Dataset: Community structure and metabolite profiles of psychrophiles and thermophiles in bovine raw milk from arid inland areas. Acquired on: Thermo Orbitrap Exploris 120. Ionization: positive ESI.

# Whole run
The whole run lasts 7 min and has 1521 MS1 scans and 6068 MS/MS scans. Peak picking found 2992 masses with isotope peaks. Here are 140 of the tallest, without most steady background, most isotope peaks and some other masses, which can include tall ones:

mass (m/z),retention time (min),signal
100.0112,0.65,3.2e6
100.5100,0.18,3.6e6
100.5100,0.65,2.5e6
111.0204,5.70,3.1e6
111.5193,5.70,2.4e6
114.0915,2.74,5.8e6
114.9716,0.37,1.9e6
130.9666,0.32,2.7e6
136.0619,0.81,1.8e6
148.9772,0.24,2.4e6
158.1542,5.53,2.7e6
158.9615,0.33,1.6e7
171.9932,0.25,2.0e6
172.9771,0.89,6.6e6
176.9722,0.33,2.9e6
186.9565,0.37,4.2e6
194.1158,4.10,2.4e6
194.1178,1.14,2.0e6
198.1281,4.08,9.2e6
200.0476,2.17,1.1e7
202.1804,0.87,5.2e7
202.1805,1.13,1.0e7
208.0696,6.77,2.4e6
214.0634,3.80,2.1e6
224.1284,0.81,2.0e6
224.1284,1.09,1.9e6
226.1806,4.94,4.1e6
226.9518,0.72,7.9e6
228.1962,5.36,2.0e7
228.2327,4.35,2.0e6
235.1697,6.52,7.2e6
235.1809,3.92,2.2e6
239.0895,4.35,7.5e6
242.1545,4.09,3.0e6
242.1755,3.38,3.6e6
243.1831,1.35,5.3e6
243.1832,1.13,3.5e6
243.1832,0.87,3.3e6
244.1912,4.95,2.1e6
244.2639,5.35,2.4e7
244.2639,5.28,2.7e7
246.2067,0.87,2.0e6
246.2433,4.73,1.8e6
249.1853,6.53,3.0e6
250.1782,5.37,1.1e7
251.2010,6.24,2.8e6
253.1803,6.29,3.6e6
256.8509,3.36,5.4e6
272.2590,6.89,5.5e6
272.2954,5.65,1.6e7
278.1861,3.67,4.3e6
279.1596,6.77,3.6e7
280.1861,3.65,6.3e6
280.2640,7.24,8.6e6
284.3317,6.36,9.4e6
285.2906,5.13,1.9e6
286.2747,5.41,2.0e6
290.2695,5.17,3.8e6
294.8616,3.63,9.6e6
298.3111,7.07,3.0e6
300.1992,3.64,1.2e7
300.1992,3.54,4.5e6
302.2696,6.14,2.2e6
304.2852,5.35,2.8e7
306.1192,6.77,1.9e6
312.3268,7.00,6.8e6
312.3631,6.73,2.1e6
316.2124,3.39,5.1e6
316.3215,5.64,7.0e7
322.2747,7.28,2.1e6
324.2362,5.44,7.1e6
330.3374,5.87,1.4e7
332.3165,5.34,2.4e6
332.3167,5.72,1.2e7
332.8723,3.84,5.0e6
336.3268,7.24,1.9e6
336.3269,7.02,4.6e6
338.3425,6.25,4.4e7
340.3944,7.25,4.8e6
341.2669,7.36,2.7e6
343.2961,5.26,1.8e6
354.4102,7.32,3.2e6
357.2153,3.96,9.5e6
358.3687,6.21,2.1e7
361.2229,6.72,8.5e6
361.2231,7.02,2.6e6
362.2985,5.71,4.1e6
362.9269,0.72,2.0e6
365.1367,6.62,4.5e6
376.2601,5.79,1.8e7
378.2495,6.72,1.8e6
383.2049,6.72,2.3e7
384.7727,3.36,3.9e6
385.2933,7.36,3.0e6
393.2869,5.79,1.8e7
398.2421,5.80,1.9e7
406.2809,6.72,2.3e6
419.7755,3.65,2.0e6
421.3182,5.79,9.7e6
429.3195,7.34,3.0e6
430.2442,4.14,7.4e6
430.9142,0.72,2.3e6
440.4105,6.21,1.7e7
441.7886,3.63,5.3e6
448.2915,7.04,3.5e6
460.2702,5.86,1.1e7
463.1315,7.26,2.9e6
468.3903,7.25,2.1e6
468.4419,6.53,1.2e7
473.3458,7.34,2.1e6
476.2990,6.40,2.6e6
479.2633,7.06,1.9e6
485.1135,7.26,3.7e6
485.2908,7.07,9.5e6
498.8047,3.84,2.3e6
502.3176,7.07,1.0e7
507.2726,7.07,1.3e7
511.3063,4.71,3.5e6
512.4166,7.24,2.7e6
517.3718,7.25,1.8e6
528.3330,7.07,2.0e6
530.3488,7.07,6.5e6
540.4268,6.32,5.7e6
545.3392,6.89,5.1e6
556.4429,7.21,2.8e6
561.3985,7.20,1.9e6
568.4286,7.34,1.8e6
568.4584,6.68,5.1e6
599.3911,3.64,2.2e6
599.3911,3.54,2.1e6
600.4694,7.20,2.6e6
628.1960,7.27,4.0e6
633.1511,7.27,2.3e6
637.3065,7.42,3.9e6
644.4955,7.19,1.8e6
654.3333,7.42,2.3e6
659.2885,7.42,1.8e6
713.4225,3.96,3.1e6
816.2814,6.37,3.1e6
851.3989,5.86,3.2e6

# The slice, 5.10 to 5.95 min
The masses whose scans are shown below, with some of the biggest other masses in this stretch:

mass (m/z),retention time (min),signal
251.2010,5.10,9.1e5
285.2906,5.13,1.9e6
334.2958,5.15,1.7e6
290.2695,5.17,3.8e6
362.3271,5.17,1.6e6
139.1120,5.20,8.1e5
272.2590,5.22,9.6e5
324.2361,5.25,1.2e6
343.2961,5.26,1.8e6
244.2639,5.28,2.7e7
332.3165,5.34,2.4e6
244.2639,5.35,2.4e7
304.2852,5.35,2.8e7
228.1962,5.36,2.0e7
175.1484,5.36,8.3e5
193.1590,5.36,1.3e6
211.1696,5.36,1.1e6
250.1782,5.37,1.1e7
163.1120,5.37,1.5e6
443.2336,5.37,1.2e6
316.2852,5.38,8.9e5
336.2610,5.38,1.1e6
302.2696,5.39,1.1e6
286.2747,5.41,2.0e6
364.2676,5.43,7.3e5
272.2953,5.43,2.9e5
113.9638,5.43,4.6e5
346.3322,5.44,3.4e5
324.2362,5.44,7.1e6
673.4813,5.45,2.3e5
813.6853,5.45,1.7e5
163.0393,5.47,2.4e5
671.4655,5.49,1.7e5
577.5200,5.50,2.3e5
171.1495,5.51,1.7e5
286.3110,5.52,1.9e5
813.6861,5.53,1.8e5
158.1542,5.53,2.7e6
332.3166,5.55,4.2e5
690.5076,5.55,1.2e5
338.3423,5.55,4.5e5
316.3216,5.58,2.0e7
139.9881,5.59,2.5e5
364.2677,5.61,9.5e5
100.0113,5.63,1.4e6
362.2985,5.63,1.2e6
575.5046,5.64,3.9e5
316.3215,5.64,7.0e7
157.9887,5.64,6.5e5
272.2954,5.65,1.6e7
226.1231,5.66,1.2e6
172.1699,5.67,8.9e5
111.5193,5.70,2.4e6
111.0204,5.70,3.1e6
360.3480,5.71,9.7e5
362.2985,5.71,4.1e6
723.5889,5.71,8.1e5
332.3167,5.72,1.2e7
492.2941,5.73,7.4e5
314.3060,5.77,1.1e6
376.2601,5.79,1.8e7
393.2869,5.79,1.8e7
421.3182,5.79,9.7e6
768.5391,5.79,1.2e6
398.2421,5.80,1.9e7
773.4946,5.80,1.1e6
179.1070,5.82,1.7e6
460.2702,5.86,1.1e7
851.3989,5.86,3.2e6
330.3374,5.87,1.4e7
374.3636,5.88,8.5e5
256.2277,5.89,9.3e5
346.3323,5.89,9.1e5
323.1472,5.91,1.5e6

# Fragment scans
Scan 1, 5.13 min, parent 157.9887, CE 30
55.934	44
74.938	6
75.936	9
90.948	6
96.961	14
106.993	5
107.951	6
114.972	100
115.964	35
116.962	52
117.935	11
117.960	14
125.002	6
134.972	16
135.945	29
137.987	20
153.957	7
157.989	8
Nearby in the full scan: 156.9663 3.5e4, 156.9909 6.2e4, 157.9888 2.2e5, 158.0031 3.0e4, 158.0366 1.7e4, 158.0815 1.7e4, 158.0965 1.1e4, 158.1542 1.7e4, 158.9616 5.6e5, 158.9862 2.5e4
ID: Reads as inorganic or metal-containing ion. Confidence 0.80.

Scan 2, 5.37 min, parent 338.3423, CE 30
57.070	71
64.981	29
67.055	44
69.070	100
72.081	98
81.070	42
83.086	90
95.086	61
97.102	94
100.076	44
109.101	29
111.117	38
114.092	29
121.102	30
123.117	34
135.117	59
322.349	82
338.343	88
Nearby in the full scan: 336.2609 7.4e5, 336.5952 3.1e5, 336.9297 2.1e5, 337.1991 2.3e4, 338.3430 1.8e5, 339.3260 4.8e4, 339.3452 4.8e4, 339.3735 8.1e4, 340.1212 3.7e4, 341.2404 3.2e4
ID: C22H44NO+; most likely C22H43NO as [M+H]+. No structure assigned. Confidence 0.72.
Peak formulas, by exact mass: 57.070 C4H9+; 67.055 C5H7+; 69.070 C5H9+; 72.081 C4H10N+; 81.070 C6H9+; 83.086 C6H11+; 95.086 C7H11+; 97.102 C7H13+; 100.076 C5H10NO+; 109.101 C8H13+; 111.117 C8H15+; 114.092 C6H12NO+; 121.102 C9H13+; 123.117 C9H15+; 135.117 C10H15+; 338.343 C22H44NO+ precursor

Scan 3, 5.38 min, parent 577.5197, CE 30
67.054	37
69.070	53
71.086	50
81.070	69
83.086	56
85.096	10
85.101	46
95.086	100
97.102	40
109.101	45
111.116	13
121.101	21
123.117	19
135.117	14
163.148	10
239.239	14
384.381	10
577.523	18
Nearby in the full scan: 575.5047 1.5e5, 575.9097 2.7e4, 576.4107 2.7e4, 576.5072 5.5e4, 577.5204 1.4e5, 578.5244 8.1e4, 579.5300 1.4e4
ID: The ion is C37H69O4+. Confidence 1.00. Likely class: Glycerolipids.
Peak formulas, by exact mass: 67.054 C5H7+; 69.070 C5H9+; 71.086 C5H11+; 81.070 C6H9+; 83.086 C6H11+; 85.101 C6H13+; 95.086 C7H11+; 97.102 C7H13+; 109.101 C8H13+; 111.116 C8H15+; 121.101 C9H13+; 123.117 C9H15+; 135.117 C10H15+; 163.148 C12H19+; 577.523 C37H69O4+ precursor

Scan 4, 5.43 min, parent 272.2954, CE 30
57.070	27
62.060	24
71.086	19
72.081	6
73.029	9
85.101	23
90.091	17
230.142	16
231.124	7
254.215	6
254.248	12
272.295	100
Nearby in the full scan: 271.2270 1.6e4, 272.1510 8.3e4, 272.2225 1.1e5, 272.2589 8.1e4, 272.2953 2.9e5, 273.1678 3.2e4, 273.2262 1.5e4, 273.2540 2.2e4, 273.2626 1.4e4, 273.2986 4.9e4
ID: C17H38NO+; most likely C17H37NO as [M+H]+. No structure assigned. Confidence 0.98.
Peak formulas, by exact mass: 57.070 C4H9+; 62.060 C2H8NO+; 71.086 C5H11+; 72.081 C4H10N+; 85.101 C6H13+ (loss of C11H25NO); 90.091 C4H12NO+ (loss of C13H26); 272.295 C17H38NO+ precursor
Chance of each structure for C17H37NO [M+H]+: CCCCCCCCCCCCCC(C)NCCO (in silico), p=17%; not listed, p=83%

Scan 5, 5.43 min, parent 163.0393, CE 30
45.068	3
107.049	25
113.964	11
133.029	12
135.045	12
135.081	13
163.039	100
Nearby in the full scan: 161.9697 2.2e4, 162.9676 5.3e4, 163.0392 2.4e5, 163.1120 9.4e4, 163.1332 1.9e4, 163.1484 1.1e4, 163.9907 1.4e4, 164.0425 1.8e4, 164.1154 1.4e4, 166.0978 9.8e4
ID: The ion is C9H7O3+. Confidence 1.00.
Peak formulas, by exact mass: 107.049 C7H7O+ (loss of C2O2); 133.029 C8H5O2+ (loss of CH2O); 135.045 C8H7O2+ (loss of CO); 163.039 C9H7O3+ precursor

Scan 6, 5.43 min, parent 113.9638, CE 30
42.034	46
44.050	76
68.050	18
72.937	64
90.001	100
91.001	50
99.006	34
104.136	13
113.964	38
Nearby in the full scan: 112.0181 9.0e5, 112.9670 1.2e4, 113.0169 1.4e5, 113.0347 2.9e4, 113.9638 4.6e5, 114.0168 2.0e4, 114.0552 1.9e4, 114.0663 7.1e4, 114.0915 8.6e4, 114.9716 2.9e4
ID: No formula scored well. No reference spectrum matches.

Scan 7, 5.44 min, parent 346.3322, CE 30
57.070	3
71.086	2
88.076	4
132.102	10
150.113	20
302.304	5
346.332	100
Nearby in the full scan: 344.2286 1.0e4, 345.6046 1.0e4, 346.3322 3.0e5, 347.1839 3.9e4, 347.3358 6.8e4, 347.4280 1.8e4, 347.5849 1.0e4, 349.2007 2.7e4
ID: The ion is C20H44NO3+. Confidence 1.00. Likely class: Organonitrogen compounds.
Peak formulas, by exact mass: 57.070 C4H9+; 71.086 C5H11+; 88.076 C4H10NO+; 132.102 C6H14NO2+; 150.113 C6H16NO3+ (loss of C14H28); 346.332 C20H44NO3+ precursor

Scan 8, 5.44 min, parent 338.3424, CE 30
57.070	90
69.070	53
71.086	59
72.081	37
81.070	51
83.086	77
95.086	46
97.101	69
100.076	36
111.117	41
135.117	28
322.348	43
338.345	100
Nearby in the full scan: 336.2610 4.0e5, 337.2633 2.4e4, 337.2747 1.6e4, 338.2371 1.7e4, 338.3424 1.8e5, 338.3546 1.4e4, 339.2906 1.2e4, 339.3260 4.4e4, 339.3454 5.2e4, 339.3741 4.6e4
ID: Level 3: C22H43NO | [M+H]+ | FA 22:1 amide or isomer. Double-bond position and branching are not determined. Compound class: fatty acid amide.
Peak formulas, by exact mass: 57.070 C4H9+; 69.070 C5H9+; 71.086 C5H11+; 81.070 C6H9+; 83.086 C6H11+; 95.086 C7H11+; 97.101 C7H13+; 100.076 C5H10NO+; 111.117 C8H15+; 135.117 C10H15+; 338.345 C22H44NO+ precursor

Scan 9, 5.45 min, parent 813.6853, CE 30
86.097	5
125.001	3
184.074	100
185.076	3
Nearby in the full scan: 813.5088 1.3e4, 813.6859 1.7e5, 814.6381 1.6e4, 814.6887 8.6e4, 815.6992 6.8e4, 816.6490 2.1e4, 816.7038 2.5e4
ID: Lipid: SM 42:2;O2 (C47H93N2O6P, [M+H]+). Only the total of carbons and double bonds is known.
Peak formulas, by exact mass: 86.097 C5H12N+; 184.074 C5H15NO4P+

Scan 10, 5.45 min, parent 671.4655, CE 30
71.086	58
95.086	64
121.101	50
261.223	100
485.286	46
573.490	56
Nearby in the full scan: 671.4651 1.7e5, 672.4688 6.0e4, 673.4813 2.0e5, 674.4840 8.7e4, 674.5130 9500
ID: [M+H]+ of PA 34:3, C37H67O8P. Confidence 0.91.
Peak formulas, by exact mass: 71.086 C5H11+; 95.086 C7H11+; 121.101 C9H13+; 261.223 C18H29O+; 573.490 C37H65O4+ (loss of H3PO4)

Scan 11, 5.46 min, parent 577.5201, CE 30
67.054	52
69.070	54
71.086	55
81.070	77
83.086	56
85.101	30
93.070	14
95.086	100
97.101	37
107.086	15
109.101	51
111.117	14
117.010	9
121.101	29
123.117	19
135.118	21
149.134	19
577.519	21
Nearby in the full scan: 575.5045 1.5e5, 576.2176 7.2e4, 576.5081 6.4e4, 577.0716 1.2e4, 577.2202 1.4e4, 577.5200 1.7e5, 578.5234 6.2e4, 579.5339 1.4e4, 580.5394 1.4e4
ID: The ion is C37H69O4+. Confidence 1.00. Likely class: Glycerolipids.
Peak formulas, by exact mass: 67.054 C5H7+; 69.070 C5H9+; 71.086 C5H11+; 81.070 C6H9+; 83.086 C6H11+; 85.101 C6H13+; 93.070 C7H9+; 95.086 C7H11+; 97.101 C7H13+; 107.086 C8H11+; 109.101 C8H13+; 111.117 C8H15+; 121.101 C9H13+; 123.117 C9H15+; 135.118 C10H15+; 149.134 C11H17+; 577.519 C37H69O4+ precursor

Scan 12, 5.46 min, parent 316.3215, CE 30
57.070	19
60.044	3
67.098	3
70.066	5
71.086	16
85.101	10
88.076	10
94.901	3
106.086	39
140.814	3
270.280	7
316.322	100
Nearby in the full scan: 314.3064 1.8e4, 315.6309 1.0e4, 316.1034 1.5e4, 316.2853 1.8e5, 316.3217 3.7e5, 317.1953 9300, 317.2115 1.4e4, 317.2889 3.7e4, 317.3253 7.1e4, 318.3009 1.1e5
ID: The ion is C19H42NO2+. Confidence 1.00.
Peak formulas, by exact mass: 57.070 C4H9+; 71.086 C5H11+; 85.101 C6H13+; 270.280 C17H36NO+ (loss of C2H6O); 316.322 C19H42NO2+ precursor

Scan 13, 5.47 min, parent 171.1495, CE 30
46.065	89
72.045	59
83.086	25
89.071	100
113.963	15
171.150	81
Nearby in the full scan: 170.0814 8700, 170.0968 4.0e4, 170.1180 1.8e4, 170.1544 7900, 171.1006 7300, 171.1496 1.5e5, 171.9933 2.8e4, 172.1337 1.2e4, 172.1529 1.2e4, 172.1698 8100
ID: 3-Cyclohexyl-1,1-dimethylurea, CN(C)C(=O)NC1CCCCC1; C9H18N2O, [M+H]+. No standard was run. Confidence 0.91.
Peak formulas, by exact mass: 46.065 C2H8N+ (loss of C7H11NO); 72.045 C3H6NO+ (loss of C6H13N); 83.086 C6H11+ (*C1CCCCC1); 89.071 C3H9N2O+ (loss of C6H10); 171.150 C9H19N2O+ precursor
Chance of each structure for C9H18N2O [M+H]+: 3-Cyclohexyl-1,1-dimethylurea, CN(C)C(=O)NC1CCCCC1, p=91%; not listed, p=9%

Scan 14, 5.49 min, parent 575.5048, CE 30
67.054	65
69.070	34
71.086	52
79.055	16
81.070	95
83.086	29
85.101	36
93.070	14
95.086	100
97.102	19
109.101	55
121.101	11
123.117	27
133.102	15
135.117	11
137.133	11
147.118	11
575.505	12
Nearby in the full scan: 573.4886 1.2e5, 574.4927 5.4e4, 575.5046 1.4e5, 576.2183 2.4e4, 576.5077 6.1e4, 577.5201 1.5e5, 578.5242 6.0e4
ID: The ion is C37H67O4+. Confidence 1.00. Likely class: Glycerolipids.
Peak formulas, by exact mass: 67.054 C5H7+; 69.070 C5H9+; 71.086 C5H11+; 79.055 C6H7+; 81.070 C6H9+; 83.086 C6H11+; 85.101 C6H13+; 93.070 C7H9+; 95.086 C7H11+; 97.102 C7H13+; 109.101 C8H13+; 121.101 C9H13+; 123.117 C9H15+; 133.102 C10H13+; 135.117 C10H15+; 137.133 C10H17+; 147.118 C11H15+; 575.505 C37H67O4+ precursor

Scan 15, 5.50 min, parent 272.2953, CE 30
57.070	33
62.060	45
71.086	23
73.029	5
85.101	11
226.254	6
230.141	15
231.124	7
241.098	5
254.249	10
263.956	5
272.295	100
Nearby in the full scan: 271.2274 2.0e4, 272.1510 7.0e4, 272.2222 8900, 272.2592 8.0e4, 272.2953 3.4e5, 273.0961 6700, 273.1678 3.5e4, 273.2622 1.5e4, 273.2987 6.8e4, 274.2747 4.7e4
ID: C17H38NO+; most likely C17H37NO as [M+H]+. No structure assigned. Confidence 0.98.
Peak formulas, by exact mass: 57.070 C4H9+; 62.060 C2H8NO+; 71.086 C5H11+; 85.101 C6H13+ (loss of C11H25NO); 226.254 C15H32N+ (loss of C2H6O); 272.295 C17H38NO+ precursor
Chance of each structure for C17H37NO [M+H]+: CCCCCCCCCCCCCC(C)NCCO (in silico), p=17%; not listed, p=83%

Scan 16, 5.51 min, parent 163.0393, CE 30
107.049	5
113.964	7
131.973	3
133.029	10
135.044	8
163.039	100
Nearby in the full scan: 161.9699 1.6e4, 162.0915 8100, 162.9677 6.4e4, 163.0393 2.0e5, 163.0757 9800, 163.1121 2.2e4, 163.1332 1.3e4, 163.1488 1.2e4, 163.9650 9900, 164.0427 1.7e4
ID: The ion is C9H7O3+. Confidence 1.00.
Peak formulas, by exact mass: 107.049 C7H7O+ (loss of C2O2); 133.029 C8H5O2+ (loss of CH2O); 135.044 C8H7O2+ (loss of CO); 163.039 C9H7O3+ precursor

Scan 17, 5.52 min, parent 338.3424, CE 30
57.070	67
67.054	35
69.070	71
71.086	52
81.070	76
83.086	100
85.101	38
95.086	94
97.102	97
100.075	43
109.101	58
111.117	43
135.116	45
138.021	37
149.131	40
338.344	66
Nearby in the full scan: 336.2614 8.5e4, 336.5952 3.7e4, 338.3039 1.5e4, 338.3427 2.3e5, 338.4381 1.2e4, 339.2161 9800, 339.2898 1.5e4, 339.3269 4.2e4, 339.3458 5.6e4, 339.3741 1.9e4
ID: C22H43NO, [M+H]+: FA 22:1 amide or an isomer (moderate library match). Double-bond position and branching are not determined. Belongs to fatty acid amide.
Peak formulas, by exact mass: 57.070 C4H9+; 67.054 C5H7+; 69.070 C5H9+; 71.086 C5H11+; 81.070 C6H9+; 83.086 C6H11+; 85.101 C6H13+; 95.086 C7H11+; 97.102 C7H13+; 100.075 C5H10NO+; 109.101 C8H13+; 111.117 C8H15+; 135.116 C10H15+; 338.344 C22H44NO+ precursor

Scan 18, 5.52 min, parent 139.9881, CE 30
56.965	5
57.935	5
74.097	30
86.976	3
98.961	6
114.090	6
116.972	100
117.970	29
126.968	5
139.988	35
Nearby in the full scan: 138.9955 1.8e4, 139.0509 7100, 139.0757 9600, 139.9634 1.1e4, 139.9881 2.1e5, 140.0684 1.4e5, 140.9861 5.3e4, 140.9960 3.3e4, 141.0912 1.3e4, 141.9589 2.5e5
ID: Reads as inorganic or metal-containing ion. Confidence 0.80.

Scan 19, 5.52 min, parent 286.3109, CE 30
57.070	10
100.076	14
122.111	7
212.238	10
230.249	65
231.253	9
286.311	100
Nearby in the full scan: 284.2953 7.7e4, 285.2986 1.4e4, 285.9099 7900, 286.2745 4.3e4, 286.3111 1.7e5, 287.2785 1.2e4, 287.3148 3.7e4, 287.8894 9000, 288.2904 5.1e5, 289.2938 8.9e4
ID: The ion is C18H40NO+. Confidence 0.99.
Peak formulas, by exact mass: 57.070 C4H9+; 212.238 C14H30N+ (loss of C4H10O); 230.249 C14H32NO+ (loss of C4H8); 286.311 C18H40NO+ precursor

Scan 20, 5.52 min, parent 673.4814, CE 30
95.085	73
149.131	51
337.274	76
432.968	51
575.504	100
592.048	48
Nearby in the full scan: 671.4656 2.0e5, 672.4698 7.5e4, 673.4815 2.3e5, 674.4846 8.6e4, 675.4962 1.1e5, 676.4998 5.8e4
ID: C37H70O8P+; most likely C37H69O8P as [M+H]+. No structure assigned. Confidence 0.91. Likely class: Glycerophospholipids.
Peak formulas, by exact mass: 95.085 C7H11+; 337.274 C21H37O3+; 575.504 C37H67O4+ (loss of H3PO4)

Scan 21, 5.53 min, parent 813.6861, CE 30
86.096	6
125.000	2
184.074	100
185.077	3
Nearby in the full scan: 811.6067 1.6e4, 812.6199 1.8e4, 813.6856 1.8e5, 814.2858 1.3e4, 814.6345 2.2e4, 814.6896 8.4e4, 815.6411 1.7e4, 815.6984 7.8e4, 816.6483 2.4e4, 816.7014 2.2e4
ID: SM 42:2;O2, C47H93N2O6P, [M+H]+; sphingomyelin by its class-specific fragments.
Peak formulas, by exact mass: 86.096 C5H12N+; 184.074 C5H15NO4P+

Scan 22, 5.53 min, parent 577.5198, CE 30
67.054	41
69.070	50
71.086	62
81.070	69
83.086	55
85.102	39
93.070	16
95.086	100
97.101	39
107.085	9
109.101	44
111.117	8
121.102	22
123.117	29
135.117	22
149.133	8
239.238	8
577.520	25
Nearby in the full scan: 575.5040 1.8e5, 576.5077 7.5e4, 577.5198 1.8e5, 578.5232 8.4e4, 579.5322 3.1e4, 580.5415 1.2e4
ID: The ion is C37H69O4+. Confidence 1.00. Likely class: Glycerolipids.
Peak formulas, by exact mass: 67.054 C5H7+; 69.070 C5H9+; 71.086 C5H11+; 81.070 C6H9+; 83.086 C6H11+; 85.102 C6H13+; 93.070 C7H9+; 95.086 C7H11+; 97.101 C7H13+; 107.085 C8H11+; 109.101 C8H13+; 111.117 C8H15+; 121.102 C9H13+; 123.117 C9H15+; 135.117 C10H15+; 149.133 C11H17+; 239.238 C16H31O+; 577.520 C37H69O4+ precursor

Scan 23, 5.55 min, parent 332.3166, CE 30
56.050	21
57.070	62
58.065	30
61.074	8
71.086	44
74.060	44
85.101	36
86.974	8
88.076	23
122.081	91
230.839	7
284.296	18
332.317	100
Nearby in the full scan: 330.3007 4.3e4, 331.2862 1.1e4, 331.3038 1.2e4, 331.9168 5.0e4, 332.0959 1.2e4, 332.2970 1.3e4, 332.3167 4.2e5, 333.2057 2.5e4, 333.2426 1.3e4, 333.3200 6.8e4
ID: The ion is C19H42NO3+. Confidence 0.95. Likely class: Organonitrogen compounds.
Peak formulas, by exact mass: 56.050 C3H6N+; 57.070 C4H9+; 58.065 C3H8N+; 71.086 C5H11+; 74.060 C3H8NO+; 85.101 C6H13+; 88.076 C4H10NO+; 122.081 C4H12NO3+; 284.296 C18H38NO+ (loss of CH4O2); 332.317 C19H42NO3+ precursor

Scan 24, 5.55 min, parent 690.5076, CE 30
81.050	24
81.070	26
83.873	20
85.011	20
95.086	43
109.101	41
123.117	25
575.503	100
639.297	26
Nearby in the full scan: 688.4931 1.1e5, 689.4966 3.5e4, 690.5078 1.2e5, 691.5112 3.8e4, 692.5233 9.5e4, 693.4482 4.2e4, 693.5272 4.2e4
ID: The ion is C37H73NO8P+. Confidence 0.98. Likely class: Glycerophospholipids.
Peak formulas, by exact mass: 81.070 C6H9+; 95.086 C7H11+; 109.101 C8H13+; 123.117 C9H15+

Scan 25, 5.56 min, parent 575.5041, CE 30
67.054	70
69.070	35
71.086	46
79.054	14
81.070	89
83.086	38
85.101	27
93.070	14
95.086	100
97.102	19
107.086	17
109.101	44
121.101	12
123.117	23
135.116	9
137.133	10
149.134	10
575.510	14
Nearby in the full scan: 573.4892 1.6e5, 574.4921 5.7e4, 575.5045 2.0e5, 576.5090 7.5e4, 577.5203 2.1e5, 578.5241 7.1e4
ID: The ion is C37H67O4+. Confidence 1.00. Likely class: Glycerolipids.
Peak formulas, by exact mass: 67.054 C5H7+; 69.070 C5H9+; 71.086 C5H11+; 79.054 C6H7+; 81.070 C6H9+; 83.086 C6H11+; 85.101 C6H13+; 93.070 C7H9+; 95.086 C7H11+; 97.102 C7H13+; 107.086 C8H11+; 109.101 C8H13+; 121.101 C9H13+; 123.117 C9H15+; 135.116 C10H15+; 137.133 C10H17+; 575.510 C37H67O4+ precursor

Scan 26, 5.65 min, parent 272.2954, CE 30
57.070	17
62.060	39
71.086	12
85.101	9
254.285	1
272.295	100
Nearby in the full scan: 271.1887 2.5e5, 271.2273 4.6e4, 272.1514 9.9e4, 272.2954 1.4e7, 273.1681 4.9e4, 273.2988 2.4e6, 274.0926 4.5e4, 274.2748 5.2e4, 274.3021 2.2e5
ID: C17H38NO+; most likely C17H37NO as [M+H]+. No structure assigned. Confidence 0.99.
Peak formulas, by exact mass: 57.070 C4H9+; 62.060 C2H8NO+; 71.086 C5H11+; 85.101 C6H13+ (loss of C11H25NO); 272.295 C17H38NO+ precursor
Chance of each structure for C17H37NO [M+H]+: CCCCCCCCCCCCCC(C)NCCO (in silico), p=12%; 2-pentadecoxyethanamine, CCCCCCCCCCCCCCCOCCN, p=10%; not listed, p=78%

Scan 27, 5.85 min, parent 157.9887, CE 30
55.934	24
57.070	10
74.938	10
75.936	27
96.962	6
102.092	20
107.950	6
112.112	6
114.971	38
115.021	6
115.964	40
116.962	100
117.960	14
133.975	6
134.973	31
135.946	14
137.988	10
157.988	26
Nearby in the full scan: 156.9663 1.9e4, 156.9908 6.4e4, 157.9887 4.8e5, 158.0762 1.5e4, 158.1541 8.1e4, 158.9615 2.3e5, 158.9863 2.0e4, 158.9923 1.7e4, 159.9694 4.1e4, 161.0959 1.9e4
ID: Reads as inorganic or metal-containing ion. Confidence 0.80.

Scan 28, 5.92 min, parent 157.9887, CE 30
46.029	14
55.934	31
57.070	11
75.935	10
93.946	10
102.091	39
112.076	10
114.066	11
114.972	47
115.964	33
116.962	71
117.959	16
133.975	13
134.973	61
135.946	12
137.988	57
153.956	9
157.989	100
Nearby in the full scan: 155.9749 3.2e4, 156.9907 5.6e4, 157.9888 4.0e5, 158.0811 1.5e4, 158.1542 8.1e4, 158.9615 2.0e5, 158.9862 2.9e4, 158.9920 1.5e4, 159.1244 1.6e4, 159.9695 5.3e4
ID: Reads as inorganic or metal-containing ion. Confidence 0.80.

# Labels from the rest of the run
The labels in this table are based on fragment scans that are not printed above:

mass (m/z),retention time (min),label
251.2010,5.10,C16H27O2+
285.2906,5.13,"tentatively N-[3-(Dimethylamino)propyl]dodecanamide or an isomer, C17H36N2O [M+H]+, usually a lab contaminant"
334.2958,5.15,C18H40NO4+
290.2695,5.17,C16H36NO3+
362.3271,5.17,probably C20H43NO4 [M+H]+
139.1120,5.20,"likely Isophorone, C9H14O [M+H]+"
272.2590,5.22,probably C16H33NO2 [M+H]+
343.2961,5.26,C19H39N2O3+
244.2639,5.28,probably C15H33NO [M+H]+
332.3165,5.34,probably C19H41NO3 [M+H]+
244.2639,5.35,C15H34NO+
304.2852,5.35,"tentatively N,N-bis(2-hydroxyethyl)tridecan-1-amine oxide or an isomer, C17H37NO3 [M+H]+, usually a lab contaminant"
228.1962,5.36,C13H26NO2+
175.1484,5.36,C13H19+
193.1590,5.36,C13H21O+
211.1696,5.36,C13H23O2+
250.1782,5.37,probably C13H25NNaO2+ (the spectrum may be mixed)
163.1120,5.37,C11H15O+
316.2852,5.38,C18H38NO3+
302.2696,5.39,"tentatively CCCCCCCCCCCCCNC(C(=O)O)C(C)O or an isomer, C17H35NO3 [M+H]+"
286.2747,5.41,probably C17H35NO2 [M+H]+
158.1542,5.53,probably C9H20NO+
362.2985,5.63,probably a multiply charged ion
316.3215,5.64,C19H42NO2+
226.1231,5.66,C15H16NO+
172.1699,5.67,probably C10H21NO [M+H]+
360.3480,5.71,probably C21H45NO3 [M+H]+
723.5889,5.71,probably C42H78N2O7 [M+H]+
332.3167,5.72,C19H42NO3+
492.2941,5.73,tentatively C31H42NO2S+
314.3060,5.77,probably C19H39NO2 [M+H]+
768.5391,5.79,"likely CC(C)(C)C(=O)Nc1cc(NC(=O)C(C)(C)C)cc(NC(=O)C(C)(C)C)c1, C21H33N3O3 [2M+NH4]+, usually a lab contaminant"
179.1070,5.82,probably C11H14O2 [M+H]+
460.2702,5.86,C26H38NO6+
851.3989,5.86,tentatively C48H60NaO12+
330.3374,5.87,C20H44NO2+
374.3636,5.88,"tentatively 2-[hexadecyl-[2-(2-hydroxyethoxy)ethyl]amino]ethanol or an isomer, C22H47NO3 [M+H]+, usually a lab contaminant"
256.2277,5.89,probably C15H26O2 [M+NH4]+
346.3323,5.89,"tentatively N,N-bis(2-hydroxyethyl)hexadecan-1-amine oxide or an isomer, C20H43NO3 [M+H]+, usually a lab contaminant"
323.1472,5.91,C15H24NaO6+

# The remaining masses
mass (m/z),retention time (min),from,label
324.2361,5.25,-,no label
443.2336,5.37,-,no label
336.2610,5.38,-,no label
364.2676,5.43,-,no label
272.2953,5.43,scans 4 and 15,probably C17H37NO [M+H]+
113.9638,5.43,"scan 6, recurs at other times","no label (perhaps background, or a peak's tail)"
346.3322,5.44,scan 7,C20H44NO3+
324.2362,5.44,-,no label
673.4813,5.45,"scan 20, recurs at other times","probably C37H69O8P [M+H]+ (perhaps background, or a peak's tail)"
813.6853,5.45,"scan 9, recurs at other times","SM 42:2;O2, C47H93N2O6P [M+H]+ (perhaps background, or a peak's tail)"
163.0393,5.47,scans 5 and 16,C9H7O3+
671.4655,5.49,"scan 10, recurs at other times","PA 34:3, C37H67O8P [M+H]+ (perhaps background, or a peak's tail)"
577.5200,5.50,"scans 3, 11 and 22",C37H69O4+
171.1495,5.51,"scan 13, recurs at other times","3-Cyclohexyl-1,1-dimethylurea, C9H18N2O [M+H]+ (perhaps background, or a peak's tail)"
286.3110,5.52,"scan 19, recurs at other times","C18H40NO+ (perhaps background, or a peak's tail)"
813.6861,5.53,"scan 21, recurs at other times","SM 42:2;O2, C47H93N2O6P [M+H]+ (perhaps background, or a peak's tail)"
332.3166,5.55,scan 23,C19H42NO3+
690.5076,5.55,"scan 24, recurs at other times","C37H73NO8P+ (perhaps background, or a peak's tail)"
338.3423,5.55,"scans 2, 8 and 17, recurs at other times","tentatively FA 22:1 amide or an isomer, C22H43NO [M+H]+, usually a lab contaminant (perhaps background, or a peak's tail)"
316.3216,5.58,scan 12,C19H42NO2+
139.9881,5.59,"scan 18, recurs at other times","probably an inorganic or metal-containing ion (perhaps background, or a peak's tail)"
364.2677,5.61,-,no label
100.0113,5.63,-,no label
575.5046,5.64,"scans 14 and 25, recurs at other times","C37H67O4+ (perhaps background, or a peak's tail)"
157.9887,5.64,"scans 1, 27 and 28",probably an inorganic or metal-containing ion
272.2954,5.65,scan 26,probably C17H37NO [M+H]+
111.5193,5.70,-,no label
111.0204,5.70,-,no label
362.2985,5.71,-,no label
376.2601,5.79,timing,"probably [M+H]+ of the molecule that gives 768.5391 (C21H33N3O3), usually a lab contaminant"
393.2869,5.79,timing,"probably [M+NH4]+ of the molecule that gives 768.5391 (C21H33N3O3), usually a lab contaminant"
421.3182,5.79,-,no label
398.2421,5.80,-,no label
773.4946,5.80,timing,"probably [2M+Na]+ of the molecule that gives 768.5391 (C21H33N3O3), usually a lab contaminant"

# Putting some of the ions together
- At 5.79 min, 4 masses probably come from one molecule, likely CC(C)(C)C(=O)Nc1cc(NC(=O)C(C)(C)C)cc(NC(=O)C(C)(C)C)c1 (C21H33N3O3), usually a lab contaminant: 768.5391 [2M+NH4]+, 376.2601 [M+H]+, 393.2869 [M+NH4]+ and 773.4946 [2M+Na]+.